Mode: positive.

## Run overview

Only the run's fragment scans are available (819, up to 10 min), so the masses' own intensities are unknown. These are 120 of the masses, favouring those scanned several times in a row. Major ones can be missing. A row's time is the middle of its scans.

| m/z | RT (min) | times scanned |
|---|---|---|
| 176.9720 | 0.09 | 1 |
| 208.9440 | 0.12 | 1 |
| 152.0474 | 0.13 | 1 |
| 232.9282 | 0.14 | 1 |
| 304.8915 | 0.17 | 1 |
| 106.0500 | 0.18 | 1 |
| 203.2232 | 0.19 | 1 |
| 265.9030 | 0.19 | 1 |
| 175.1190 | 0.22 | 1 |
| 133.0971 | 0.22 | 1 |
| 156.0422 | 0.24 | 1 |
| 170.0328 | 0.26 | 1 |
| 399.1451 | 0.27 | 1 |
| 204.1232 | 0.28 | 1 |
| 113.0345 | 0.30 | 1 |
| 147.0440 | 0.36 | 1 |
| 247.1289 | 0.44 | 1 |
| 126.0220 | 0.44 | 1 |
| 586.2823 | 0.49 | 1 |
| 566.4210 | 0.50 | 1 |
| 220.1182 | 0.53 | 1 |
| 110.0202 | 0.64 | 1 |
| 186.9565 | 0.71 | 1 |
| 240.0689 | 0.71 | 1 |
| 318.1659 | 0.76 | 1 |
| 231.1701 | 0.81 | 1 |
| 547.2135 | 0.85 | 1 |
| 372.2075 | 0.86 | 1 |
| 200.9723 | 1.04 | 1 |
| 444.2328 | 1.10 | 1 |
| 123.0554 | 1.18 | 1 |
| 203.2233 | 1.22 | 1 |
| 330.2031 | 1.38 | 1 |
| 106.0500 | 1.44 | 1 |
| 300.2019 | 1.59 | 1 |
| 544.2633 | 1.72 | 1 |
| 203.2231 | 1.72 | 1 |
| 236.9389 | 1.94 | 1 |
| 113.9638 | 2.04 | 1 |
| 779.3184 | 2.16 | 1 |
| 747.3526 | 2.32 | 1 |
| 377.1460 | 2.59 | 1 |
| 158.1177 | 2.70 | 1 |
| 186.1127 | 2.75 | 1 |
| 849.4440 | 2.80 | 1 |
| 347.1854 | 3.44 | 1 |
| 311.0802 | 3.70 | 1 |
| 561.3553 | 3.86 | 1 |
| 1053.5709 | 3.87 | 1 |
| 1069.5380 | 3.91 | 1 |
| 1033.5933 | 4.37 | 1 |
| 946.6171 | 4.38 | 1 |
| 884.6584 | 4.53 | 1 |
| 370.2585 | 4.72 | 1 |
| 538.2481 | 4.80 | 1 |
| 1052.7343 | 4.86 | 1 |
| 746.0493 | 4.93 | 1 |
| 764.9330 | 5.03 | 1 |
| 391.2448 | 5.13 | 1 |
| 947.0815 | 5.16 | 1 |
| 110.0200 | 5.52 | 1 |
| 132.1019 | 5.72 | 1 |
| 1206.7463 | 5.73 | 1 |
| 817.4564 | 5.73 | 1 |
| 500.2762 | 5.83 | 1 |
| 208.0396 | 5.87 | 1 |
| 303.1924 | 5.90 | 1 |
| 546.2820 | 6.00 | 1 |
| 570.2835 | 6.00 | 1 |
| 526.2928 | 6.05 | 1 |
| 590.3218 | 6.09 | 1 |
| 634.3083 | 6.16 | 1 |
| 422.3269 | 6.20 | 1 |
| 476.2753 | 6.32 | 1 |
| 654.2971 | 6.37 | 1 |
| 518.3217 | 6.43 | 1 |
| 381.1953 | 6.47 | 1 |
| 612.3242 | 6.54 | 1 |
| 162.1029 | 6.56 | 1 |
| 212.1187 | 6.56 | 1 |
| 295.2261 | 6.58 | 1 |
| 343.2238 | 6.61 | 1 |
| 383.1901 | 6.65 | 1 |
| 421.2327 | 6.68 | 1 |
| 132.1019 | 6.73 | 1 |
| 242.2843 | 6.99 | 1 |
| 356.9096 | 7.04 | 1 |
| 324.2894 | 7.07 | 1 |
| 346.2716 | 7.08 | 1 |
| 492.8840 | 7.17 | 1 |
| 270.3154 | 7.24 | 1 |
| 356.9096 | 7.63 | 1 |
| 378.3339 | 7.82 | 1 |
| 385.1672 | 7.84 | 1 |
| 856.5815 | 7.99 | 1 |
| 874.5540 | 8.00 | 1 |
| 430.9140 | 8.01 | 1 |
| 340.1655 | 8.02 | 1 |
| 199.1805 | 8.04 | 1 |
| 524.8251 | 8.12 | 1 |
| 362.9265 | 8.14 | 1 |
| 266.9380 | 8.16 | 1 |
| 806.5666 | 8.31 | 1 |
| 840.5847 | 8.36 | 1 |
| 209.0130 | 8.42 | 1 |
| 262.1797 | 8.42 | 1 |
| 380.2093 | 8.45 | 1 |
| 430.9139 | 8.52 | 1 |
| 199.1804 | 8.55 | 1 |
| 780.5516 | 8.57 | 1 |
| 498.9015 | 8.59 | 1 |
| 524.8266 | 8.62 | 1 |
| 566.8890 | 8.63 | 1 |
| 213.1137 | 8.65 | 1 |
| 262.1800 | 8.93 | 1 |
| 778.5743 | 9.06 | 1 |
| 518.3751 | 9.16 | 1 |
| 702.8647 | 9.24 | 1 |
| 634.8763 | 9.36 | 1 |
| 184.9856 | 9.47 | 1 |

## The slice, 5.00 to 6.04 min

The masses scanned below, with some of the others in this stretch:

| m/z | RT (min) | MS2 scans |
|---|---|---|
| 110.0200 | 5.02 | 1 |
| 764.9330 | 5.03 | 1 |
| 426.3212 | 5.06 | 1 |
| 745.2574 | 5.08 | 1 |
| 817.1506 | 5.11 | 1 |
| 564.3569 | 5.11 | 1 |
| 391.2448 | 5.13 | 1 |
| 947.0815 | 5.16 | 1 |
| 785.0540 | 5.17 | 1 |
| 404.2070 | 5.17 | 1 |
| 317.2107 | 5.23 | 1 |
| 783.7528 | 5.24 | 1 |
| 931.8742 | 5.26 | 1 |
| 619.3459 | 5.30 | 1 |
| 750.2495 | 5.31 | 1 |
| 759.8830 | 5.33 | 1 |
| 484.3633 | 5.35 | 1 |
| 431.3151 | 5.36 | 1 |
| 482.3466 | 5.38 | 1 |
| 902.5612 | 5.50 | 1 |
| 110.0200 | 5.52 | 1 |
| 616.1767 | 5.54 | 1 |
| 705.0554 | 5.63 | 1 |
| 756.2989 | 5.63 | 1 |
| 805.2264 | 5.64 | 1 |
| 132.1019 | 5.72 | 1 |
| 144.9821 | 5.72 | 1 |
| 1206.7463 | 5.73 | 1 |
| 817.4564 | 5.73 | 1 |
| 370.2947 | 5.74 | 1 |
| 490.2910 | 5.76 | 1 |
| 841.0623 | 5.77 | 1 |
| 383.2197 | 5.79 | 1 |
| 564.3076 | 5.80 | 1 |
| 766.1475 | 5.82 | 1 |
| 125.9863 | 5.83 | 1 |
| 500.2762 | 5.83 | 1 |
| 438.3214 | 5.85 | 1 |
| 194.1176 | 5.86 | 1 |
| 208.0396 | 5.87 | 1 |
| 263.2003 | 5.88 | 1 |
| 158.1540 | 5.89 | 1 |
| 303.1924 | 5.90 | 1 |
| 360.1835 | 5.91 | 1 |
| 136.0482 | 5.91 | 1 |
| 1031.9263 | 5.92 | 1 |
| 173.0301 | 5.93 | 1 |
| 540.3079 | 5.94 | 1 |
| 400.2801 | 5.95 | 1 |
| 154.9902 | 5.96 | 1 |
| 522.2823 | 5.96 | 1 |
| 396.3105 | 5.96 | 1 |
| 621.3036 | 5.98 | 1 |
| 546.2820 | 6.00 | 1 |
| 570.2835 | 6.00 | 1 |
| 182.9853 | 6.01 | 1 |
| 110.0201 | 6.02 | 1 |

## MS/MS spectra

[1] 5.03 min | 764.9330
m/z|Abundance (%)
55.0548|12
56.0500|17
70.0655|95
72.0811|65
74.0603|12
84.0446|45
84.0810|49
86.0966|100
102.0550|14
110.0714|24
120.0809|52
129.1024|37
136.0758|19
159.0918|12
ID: Fragments with one fitting formula: 159.0918 C10H11N2+, 136.0758 C8H10NO+, 129.1024 C6H13N2O+, 120.0809 C8H10N+, 110.0714 C5H8N3+, 102.0550 C4H8NO2+, 86.0966 C5H12N+, 84.0810 C5H10N+, 84.0446 C4H6NO+, 74.0603 C3H8NO+, 72.0811 C4H10N+, 70.0655 C4H8N+, 56.0500 C3H6N+, 55.0548 C4H7+.

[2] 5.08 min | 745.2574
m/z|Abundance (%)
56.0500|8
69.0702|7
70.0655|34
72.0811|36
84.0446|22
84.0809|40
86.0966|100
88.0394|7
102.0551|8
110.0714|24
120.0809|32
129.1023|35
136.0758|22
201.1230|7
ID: Fragments with one fitting formula: 136.0758 C8H10NO+, 129.1023 C6H13N2O+, 120.0809 C8H10N+, 110.0714 C5H8N3+, 102.0551 C4H8NO2+, 88.0394 C3H6NO2+, 86.0966 C5H12N+, 84.0809 C5H10N+, 84.0446 C4H6NO+, 72.0811 C4H10N+, 70.0655 C4H8N+, 69.0702 C5H9+, 56.0500 C3H6N+.

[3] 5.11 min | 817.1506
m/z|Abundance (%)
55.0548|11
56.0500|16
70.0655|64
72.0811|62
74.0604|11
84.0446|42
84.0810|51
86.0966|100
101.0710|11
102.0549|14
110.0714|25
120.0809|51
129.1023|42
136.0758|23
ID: Fragments with one fitting formula: 136.0758 C8H10NO+, 129.1023 C6H13N2O+, 120.0809 C8H10N+, 110.0714 C5H8N3+, 102.0549 C4H8NO2+, 101.0710 C4H9N2O+, 86.0966 C5H12N+, 84.0810 C5H10N+, 84.0446 C4H6NO+, 74.0604 C3H8NO+, 72.0811 C4H10N+, 70.0655 C4H8N+, 56.0500 C3H6N+, 55.0548 C4H7+.

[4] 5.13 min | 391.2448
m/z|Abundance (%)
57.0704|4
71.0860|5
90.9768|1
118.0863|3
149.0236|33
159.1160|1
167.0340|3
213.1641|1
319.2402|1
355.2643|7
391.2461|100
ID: Tentative composition C21H36NaO5+. This ion alone may not settle the call. (p = 0.81).
Fragment ions:
  391.2461 C21H36NaO5+ precursor
  167.0340 C8H7O4+
  149.0236 C8H5O3+
  71.0860 C5H11+
  57.0704 C4H9+

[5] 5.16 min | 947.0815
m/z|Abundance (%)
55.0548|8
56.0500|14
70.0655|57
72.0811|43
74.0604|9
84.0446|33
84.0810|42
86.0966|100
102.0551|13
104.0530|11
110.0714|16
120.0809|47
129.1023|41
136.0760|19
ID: Fragments with one fitting formula: 136.0760 C8H10NO+, 129.1023 C6H13N2O+, 120.0809 C8H10N+, 110.0714 C5H8N3+, 102.0551 C4H8NO2+, 86.0966 C5H12N+, 84.0810 C5H10N+, 84.0446 C4H6NO+, 74.0604 C3H8NO+, 72.0811 C4H10N+, 70.0655 C4H8N+, 56.0500 C3H6N+, 55.0548 C4H7+.

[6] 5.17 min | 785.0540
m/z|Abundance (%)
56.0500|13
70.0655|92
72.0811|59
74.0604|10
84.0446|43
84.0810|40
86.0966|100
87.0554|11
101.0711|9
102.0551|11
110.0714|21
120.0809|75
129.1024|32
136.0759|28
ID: Fragments with one fitting formula: 136.0759 C8H10NO+, 129.1024 C6H13N2O+, 120.0809 C8H10N+, 110.0714 C5H8N3+, 102.0551 C4H8NO2+, 101.0711 C4H9N2O+, 87.0554 C3H7N2O+, 86.0966 C5H12N+, 84.0810 C5H10N+, 84.0446 C4H6NO+, 74.0604 C3H8NO+, 72.0811 C4H10N+, 70.0655 C4H8N+, 56.0500 C3H6N+.

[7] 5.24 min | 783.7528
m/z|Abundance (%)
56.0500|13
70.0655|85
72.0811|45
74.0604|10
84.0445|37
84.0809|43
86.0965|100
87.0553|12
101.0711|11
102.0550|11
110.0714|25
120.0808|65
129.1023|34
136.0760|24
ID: Fragments with one fitting formula: 136.0760 C8H10NO+, 129.1023 C6H13N2O+, 120.0808 C8H10N+, 110.0714 C5H8N3+, 102.0550 C4H8NO2+, 101.0711 C4H9N2O+, 87.0553 C3H7N2O+, 86.0965 C5H12N+, 84.0809 C5H10N+, 84.0445 C4H6NO+, 74.0604 C3H8NO+, 72.0811 C4H10N+, 70.0655 C4H8N+, 56.0500 C3H6N+.

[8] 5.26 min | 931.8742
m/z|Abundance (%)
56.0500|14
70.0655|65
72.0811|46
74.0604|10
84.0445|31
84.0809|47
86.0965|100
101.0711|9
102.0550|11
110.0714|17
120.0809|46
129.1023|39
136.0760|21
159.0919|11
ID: Fragments with one fitting formula: 159.0919 C10H11N2+, 136.0760 C8H10NO+, 129.1023 C6H13N2O+, 120.0809 C8H10N+, 110.0714 C5H8N3+, 102.0550 C4H8NO2+, 101.0711 C4H9N2O+, 86.0965 C5H12N+, 84.0809 C5H10N+, 84.0445 C4H6NO+, 74.0604 C3H8NO+, 72.0811 C4H10N+, 70.0655 C4H8N+, 56.0500 C3H6N+.

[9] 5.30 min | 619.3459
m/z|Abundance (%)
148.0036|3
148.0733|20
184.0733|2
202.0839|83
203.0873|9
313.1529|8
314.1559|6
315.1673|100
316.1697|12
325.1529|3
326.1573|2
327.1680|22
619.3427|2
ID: [M+Na]+ of C33H48N4O6, probably Stercobilinogen, CCC1C(=O)NC(Cc2[nH]c(Cc3[nH]c(CC4NC(=O)C(C)C4CC)c(C)c3CCC(=O)O)c(CCC(=O)O)c2C)C1C. (p = 0.77).
Ranked candidates for C33H48N4O6 [M+Na]+:
  0.77 Stercobilinogen, CCC1C(=O)NC(Cc2[nH]c(Cc3[nH]c(CC4NC(=O)C(C)C4CC)c(C)c3CCC(=O)O)c(CCC(=O)O)c2C)C1C
  0.23 something else
Fragment ions:
  619.3427 C33H48N4NaO6+ precursor
  313.1529 C16H22N2NaO3+
  202.0839 C10H13NNaO2+
  148.0733 C7H11NNaO+

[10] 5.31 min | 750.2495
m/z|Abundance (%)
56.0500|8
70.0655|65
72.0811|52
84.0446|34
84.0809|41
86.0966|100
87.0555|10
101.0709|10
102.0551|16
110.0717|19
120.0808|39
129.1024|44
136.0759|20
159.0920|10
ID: Fragments with one fitting formula: 159.0920 C10H11N2+, 136.0759 C8H10NO+, 129.1024 C6H13N2O+, 120.0808 C8H10N+, 102.0551 C4H8NO2+, 101.0709 C4H9N2O+, 87.0555 C3H7N2O+, 86.0966 C5H12N+, 84.0809 C5H10N+, 84.0446 C4H6NO+, 72.0811 C4H10N+, 70.0655 C4H8N+, 56.0500 C3H6N+.

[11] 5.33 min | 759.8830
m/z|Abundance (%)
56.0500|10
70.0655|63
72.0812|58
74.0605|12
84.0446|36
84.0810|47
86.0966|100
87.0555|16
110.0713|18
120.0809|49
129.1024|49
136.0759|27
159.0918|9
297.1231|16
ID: Fragments with one fitting formula: 159.0918 C10H11N2+, 136.0759 C8H10NO+, 129.1024 C6H13N2O+, 120.0809 C8H10N+, 110.0713 C5H8N3+, 87.0555 C3H7N2O+, 86.0966 C5H12N+, 84.0810 C5H10N+, 84.0446 C4H6NO+, 74.0605 C3H8NO+, 72.0812 C4H10N+, 70.0655 C4H8N+, 56.0500 C3H6N+.

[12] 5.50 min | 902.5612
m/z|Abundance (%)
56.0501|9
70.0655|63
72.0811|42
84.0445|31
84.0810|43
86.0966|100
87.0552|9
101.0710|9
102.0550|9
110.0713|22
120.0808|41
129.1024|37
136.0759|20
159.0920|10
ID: Fragments with one fitting formula: 159.0920 C10H11N2+, 136.0759 C8H10NO+, 129.1024 C6H13N2O+, 120.0808 C8H10N+, 110.0713 C5H8N3+, 102.0550 C4H8NO2+, 101.0710 C4H9N2O+, 87.0552 C3H7N2O+, 86.0966 C5H12N+, 84.0810 C5H10N+, 84.0445 C4H6NO+, 72.0811 C4H10N+, 70.0655 C4H8N+, 56.0501 C3H6N+.

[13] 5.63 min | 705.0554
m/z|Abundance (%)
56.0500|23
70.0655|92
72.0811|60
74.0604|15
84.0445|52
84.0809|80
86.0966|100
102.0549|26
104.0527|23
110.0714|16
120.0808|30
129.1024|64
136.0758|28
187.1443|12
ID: Fragments with one fitting formula: 136.0758 C8H10NO+, 129.1024 C6H13N2O+, 120.0808 C8H10N+, 110.0714 C5H8N3+, 102.0549 C4H8NO2+, 86.0966 C5H12N+, 84.0809 C5H10N+, 84.0445 C4H6NO+, 74.0604 C3H8NO+, 72.0811 C4H10N+, 70.0655 C4H8N+, 56.0500 C3H6N+.

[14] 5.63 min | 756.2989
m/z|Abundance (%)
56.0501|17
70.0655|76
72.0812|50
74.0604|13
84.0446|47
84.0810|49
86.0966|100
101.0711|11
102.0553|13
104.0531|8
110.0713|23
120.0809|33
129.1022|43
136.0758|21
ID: Ranked ion formulas (unconfirmed): C25H50N5O21+ 0.15. Fragments with one fitting formula: 136.0758 C8H10NO+, 129.1022 C6H13N2O+, 120.0809 C8H10N+, 110.0713 C5H8N3+, 102.0553 C4H8NO2+, 101.0711 C4H9N2O+, 86.0966 C5H12N+, 84.0810 C5H10N+, 84.0446 C4H6NO+, 74.0604 C3H8NO+, 72.0812 C4H10N+, 70.0655 C4H8N+, 56.0501 C3H6N+.

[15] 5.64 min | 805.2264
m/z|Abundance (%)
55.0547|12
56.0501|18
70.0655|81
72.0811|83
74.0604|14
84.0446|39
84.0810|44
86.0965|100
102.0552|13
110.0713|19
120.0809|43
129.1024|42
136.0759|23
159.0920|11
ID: Fragments with one fitting formula: 159.0920 C10H11N2+, 136.0759 C8H10NO+, 129.1024 C6H13N2O+, 120.0809 C8H10N+, 110.0713 C5H8N3+, 102.0552 C4H8NO2+, 86.0965 C5H12N+, 84.0810 C5H10N+, 84.0446 C4H6NO+, 74.0604 C3H8NO+, 72.0811 C4H10N+, 70.0655 C4H8N+, 56.0501 C3H6N+, 55.0547 C4H7+.

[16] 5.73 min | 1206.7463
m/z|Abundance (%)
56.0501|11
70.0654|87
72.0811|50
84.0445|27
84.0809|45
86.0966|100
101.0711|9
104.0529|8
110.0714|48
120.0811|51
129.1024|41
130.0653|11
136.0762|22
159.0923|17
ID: Fragments with one fitting formula: 159.0923 C10H11N2+, 136.0762 C8H10NO+, 130.0653 C9H8N+, 129.1024 C6H13N2O+, 120.0811 C8H10N+, 110.0714 C5H8N3+, 101.0711 C4H9N2O+, 86.0966 C5H12N+, 84.0809 C5H10N+, 84.0445 C4H6NO+, 72.0811 C4H10N+, 70.0654 C4H8N+, 56.0501 C3H6N+.

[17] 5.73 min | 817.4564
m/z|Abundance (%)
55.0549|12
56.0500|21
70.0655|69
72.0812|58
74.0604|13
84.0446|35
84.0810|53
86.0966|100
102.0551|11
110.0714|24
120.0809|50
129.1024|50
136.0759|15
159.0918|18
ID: Fragments with one fitting formula: 159.0918 C10H11N2+, 136.0759 C8H10NO+, 129.1024 C6H13N2O+, 120.0809 C8H10N+, 110.0714 C5H8N3+, 102.0551 C4H8NO2+, 86.0966 C5H12N+, 84.0810 C5H10N+, 84.0446 C4H6NO+, 74.0604 C3H8NO+, 72.0812 C4H10N+, 70.0655 C4H8N+, 56.0500 C3H6N+, 55.0549 C4H7+.

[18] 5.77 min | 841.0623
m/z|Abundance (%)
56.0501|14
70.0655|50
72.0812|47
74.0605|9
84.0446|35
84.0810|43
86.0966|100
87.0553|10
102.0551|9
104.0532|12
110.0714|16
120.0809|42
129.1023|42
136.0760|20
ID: Fragments with one fitting formula: 136.0760 C8H10NO+, 129.1023 C6H13N2O+, 120.0809 C8H10N+, 110.0714 C5H8N3+, 102.0551 C4H8NO2+, 87.0553 C3H7N2O+, 86.0966 C5H12N+, 84.0810 C5H10N+, 84.0446 C4H6NO+, 74.0605 C3H8NO+, 72.0812 C4H10N+, 70.0655 C4H8N+, 56.0501 C3H6N+.

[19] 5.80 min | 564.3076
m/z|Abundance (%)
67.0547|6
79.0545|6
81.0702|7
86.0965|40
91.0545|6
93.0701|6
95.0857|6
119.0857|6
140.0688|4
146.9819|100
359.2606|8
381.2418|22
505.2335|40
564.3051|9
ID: Likely the lipid LPC 20:5 (C28H48NO7P, [M+Na]+). (p = 0.81).
Fragment ions:
  564.3051 C28H48NNaO7P+ precursor
  505.2335 C25H39NaO7P+ (loss of C3H9N)
  146.9819 C2H5NaO4P+
  140.0688 C5H11NNaO2+
  119.0857 C9H11+
  95.0857 C7H11+
  93.0701 C7H9+
  91.0545 C7H7+
  86.0965 C5H12N+
  81.0702 C6H9+
  79.0545 C6H7+
  67.0547 C5H7+

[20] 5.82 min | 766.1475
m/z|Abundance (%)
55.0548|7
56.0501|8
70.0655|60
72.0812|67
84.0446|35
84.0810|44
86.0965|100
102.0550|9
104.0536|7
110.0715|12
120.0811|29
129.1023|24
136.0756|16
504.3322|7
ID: Fragments with one fitting formula: 129.1023 C6H13N2O+, 120.0811 C8H10N+, 102.0550 C4H8NO2+, 86.0965 C5H12N+, 84.0810 C5H10N+, 84.0446 C4H6NO+, 72.0812 C4H10N+, 70.0655 C4H8N+, 56.0501 C3H6N+, 55.0548 C4H7+.

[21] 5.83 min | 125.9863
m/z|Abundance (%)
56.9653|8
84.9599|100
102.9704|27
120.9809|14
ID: Reads as calcium adduct ion (CaC3H4NO2+). (p = 0.65)

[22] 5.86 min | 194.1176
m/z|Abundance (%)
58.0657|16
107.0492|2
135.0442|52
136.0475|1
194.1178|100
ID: [M]+ of C11H16NO2; best candidate, uncertain: (4-carboxyphenyl)methyl-trimethylazanium, C[N+](C)(C)Cc1ccc(C(=O)O)cc1. (p = 0.58).
Ranked candidates for C11H16NO2 [M]+:
  0.58 (4-carboxyphenyl)methyl-trimethylazanium, C[N+](C)(C)Cc1ccc(C(=O)O)cc1
  0.06 (3-carboxyphenyl)methyl-trimethylazanium, C[N+](C)(C)Cc1cccc(C(=O)O)c1
  0.36 something else
Fragment ions:
  194.1178 C11H16NO2+ precursor
  135.0442 C8H7O2+ (loss of C3H9N)
  107.0492 C7H7O+ (loss of C4H9NO)
  58.0657 C3H8N+

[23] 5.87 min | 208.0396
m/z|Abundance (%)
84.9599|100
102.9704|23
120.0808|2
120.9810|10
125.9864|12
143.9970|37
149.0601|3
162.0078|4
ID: Reads as calcium adduct ion (CaC7H10N3O2+). (p = 0.80)

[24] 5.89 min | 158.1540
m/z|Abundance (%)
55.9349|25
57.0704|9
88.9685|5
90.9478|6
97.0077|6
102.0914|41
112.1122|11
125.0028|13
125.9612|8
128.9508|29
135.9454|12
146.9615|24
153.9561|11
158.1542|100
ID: C9H20NO+; most likely C9H19NO as [M+H]+. No structure assigned.

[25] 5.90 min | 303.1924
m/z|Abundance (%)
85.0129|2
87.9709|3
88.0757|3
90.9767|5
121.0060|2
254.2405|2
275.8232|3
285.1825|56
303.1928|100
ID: Ranked ion formulas (unconfirmed): C14H27N2O5+ 0.38. Precursor loses H2O to 285.1825. Fragments with one fitting formula: 88.0757 C4H10NO+.

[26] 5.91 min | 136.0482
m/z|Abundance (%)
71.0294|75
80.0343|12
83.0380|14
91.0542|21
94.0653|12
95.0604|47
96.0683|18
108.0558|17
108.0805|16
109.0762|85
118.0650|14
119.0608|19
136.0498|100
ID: The ion is C4H7N3NaO+. This ion alone may not settle the call.

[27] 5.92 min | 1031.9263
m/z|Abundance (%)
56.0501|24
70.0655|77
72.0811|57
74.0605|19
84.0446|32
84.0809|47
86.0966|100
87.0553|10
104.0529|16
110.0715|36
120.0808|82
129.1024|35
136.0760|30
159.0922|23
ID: Fragments with one fitting formula: 159.0922 C10H11N2+, 136.0760 C8H10NO+, 129.1024 C6H13N2O+, 120.0808 C8H10N+, 110.0715 C5H8N3+, 87.0553 C3H7N2O+, 86.0966 C5H12N+, 84.0809 C5H10N+, 84.0446 C4H6NO+, 74.0605 C3H8NO+, 72.0811 C4H10N+, 70.0655 C4H8N+, 56.0501 C3H6N+.

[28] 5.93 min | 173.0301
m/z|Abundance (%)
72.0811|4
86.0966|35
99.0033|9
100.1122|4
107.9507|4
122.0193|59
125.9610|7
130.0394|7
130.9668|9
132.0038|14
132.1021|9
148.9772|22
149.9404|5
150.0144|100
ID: Unassigned.

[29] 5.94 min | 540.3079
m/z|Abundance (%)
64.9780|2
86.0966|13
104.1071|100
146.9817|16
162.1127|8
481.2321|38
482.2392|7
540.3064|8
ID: C26H48NNaO7P+; most likely C26H48NO7P as [M+Na]+. No structure assigned. (p = 0.98). Class: Glycerophospholipids.
Fragment ions:
  540.3064 C26H48NNaO7P+ precursor
  481.2321 C23H39NaO7P+ (loss of C3H9N)
  162.1127 C7H16NO3+
  146.9817 C2H5NaO4P+
  104.1071 C5H14NO+
  86.0966 C5H12N+

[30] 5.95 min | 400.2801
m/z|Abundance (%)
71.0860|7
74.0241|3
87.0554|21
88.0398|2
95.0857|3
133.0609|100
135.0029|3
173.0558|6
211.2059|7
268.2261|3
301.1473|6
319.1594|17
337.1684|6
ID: Tentatively CCCCCCCCCCCCCC(=O)NCC(=O)NC(CC(N)=O)C(=O)O or a related isomer (C20H37N3O5, [M+H]+). (p = 0.54). Class: Carboxylic acids and derivatives.
Fragment ions:
  211.2059 C14H27O+
  173.0558 C6H9N2O4+
  133.0609 C4H9N2O3+
  87.0554 C3H7N2O+
  71.0860 C5H11+

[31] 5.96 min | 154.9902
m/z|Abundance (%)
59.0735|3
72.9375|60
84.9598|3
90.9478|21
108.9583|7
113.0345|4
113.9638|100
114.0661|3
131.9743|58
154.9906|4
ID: Reads as inorganic or metal-containing ion. (p = 0.80)

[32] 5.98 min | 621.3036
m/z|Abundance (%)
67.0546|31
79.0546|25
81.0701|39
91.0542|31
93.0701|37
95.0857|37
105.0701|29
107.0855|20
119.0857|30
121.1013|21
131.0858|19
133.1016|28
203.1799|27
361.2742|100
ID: Tentatively the lipid LPI 20:4 (C29H49O12P, [M+H]+). (p = 0.55).
Fragment ions:
  361.2742 C23H37O3+
  203.1799 C15H23+
  133.1016 C10H13+
  131.0858 C10H11+
  121.1013 C9H13+
  119.0857 C9H11+
  107.0855 C8H11+
  105.0701 C8H9+
  95.0857 C7H11+
  93.0701 C7H9+
  91.0542 C7H7+
  81.0701 C6H9+
  79.0546 C6H7+
  67.0546 C5H7+

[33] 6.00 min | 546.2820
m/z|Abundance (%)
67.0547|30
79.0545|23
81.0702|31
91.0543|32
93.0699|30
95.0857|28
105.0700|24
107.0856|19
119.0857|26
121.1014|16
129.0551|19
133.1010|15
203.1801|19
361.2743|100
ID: Tentatively the lipid LPS 20:4 (C26H44NO9P, [M+H]+). (p = 0.54).
Fragment ions:
  361.2743 C23H37O3+
  203.1801 C15H23+
  133.1010 C10H13+
  129.0551 C6H9O3+
  121.1014 C9H13+
  119.0857 C9H11+
  107.0856 C8H11+
  105.0700 C8H9+
  95.0857 C7H11+
  93.0699 C7H9+
  91.0543 C7H7+
  81.0702 C6H9+
  79.0545 C6H7+
  67.0547 C5H7+

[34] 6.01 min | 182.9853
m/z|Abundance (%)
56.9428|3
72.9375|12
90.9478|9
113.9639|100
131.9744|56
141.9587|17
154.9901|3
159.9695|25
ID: Reads as inorganic or metal-containing ion. (p = 0.80)

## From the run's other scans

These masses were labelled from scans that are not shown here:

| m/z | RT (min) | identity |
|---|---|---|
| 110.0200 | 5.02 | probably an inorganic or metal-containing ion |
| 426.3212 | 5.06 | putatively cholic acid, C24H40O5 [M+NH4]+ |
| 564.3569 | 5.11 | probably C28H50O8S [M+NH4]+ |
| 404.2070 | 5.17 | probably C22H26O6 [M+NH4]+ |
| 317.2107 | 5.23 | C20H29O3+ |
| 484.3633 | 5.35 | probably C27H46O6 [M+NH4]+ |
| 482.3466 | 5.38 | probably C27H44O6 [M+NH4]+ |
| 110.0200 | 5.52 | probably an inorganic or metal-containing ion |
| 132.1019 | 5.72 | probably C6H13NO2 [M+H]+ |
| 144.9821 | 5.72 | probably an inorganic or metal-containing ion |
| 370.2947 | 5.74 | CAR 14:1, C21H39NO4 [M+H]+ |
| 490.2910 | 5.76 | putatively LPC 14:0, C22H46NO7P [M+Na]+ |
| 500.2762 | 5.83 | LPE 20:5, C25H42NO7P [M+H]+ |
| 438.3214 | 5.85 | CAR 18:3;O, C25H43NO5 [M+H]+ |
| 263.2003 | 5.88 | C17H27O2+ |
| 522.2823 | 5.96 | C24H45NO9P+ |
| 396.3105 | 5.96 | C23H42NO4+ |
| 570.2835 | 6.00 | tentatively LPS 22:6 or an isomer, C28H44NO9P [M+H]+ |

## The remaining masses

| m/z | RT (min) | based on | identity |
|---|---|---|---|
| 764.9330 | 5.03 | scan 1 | not assigned |
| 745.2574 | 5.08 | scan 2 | not assigned |
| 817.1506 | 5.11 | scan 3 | not assigned |
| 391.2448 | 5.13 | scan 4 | tentatively C21H36NaO5+ |
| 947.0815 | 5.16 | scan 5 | not assigned |
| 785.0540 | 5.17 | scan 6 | not assigned |
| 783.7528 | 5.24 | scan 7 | not assigned |
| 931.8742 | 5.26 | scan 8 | not assigned |
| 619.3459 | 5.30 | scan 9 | likely Stercobilinogen, C33H48N4O6 [M+Na]+ |
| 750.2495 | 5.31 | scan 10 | not assigned |
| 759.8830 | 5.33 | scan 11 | not assigned |
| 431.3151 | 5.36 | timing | probably [M+H-2H2O]+ of the molecule that gives 484.3633 (C27H46O6) |
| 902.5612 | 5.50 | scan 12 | not assigned |
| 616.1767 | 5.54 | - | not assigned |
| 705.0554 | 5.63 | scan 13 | not assigned |
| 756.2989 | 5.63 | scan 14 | not assigned |
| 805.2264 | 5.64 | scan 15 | not assigned |
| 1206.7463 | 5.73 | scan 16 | not assigned |
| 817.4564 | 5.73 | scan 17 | not assigned |
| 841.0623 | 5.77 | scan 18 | not assigned |
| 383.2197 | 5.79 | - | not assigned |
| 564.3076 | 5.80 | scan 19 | likely LPC 20:5, C28H48NO7P [M+Na]+ |
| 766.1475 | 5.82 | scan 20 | not assigned |
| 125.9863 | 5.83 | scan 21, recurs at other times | probably a calcium adduct ion (perhaps background, or a peak's tail) |
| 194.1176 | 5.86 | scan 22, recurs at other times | tentatively (4-carboxyphenyl)methyl-trimethylazanium, C11H16NO2 [M]+, usually a lab contaminant (perhaps background, or a peak's tail) |
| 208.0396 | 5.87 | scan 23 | probably a calcium adduct ion |
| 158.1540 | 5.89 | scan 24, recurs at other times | probably C9H19NO [M+H]+ (perhaps background, or a peak's tail) |
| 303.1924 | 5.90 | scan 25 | not assigned |
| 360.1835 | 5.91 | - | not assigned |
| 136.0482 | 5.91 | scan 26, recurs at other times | probably C4H7N3NaO+ (perhaps background, or a peak's tail) |
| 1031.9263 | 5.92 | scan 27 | not assigned |
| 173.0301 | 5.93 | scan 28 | not assigned |
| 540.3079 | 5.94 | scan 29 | probably C26H48NO7P [M+Na]+ |
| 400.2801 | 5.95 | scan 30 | tentatively CCCCCCCCCCCCCC(=O)NCC(=O)NC(CC(N)=O)C(=O)O or an isomer, C20H37N3O5 [M+H]+ |
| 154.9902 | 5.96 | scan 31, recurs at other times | probably an inorganic or metal-containing ion (perhaps background, or a peak's tail) |
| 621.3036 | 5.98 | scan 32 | tentatively LPI 20:4, C29H49O12P [M+H]+ |
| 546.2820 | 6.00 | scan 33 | tentatively LPS 20:4, C26H44NO9P [M+H]+ |
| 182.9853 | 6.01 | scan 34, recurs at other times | probably an inorganic or metal-containing ion (perhaps background, or a peak's tail) |
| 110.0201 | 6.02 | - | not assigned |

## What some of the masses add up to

- At 5.35 min, 2 masses probably come from one molecule, C27H46O6: 484.3633 [M+NH4]+ and 431.3151 [M+H-2H2O]+.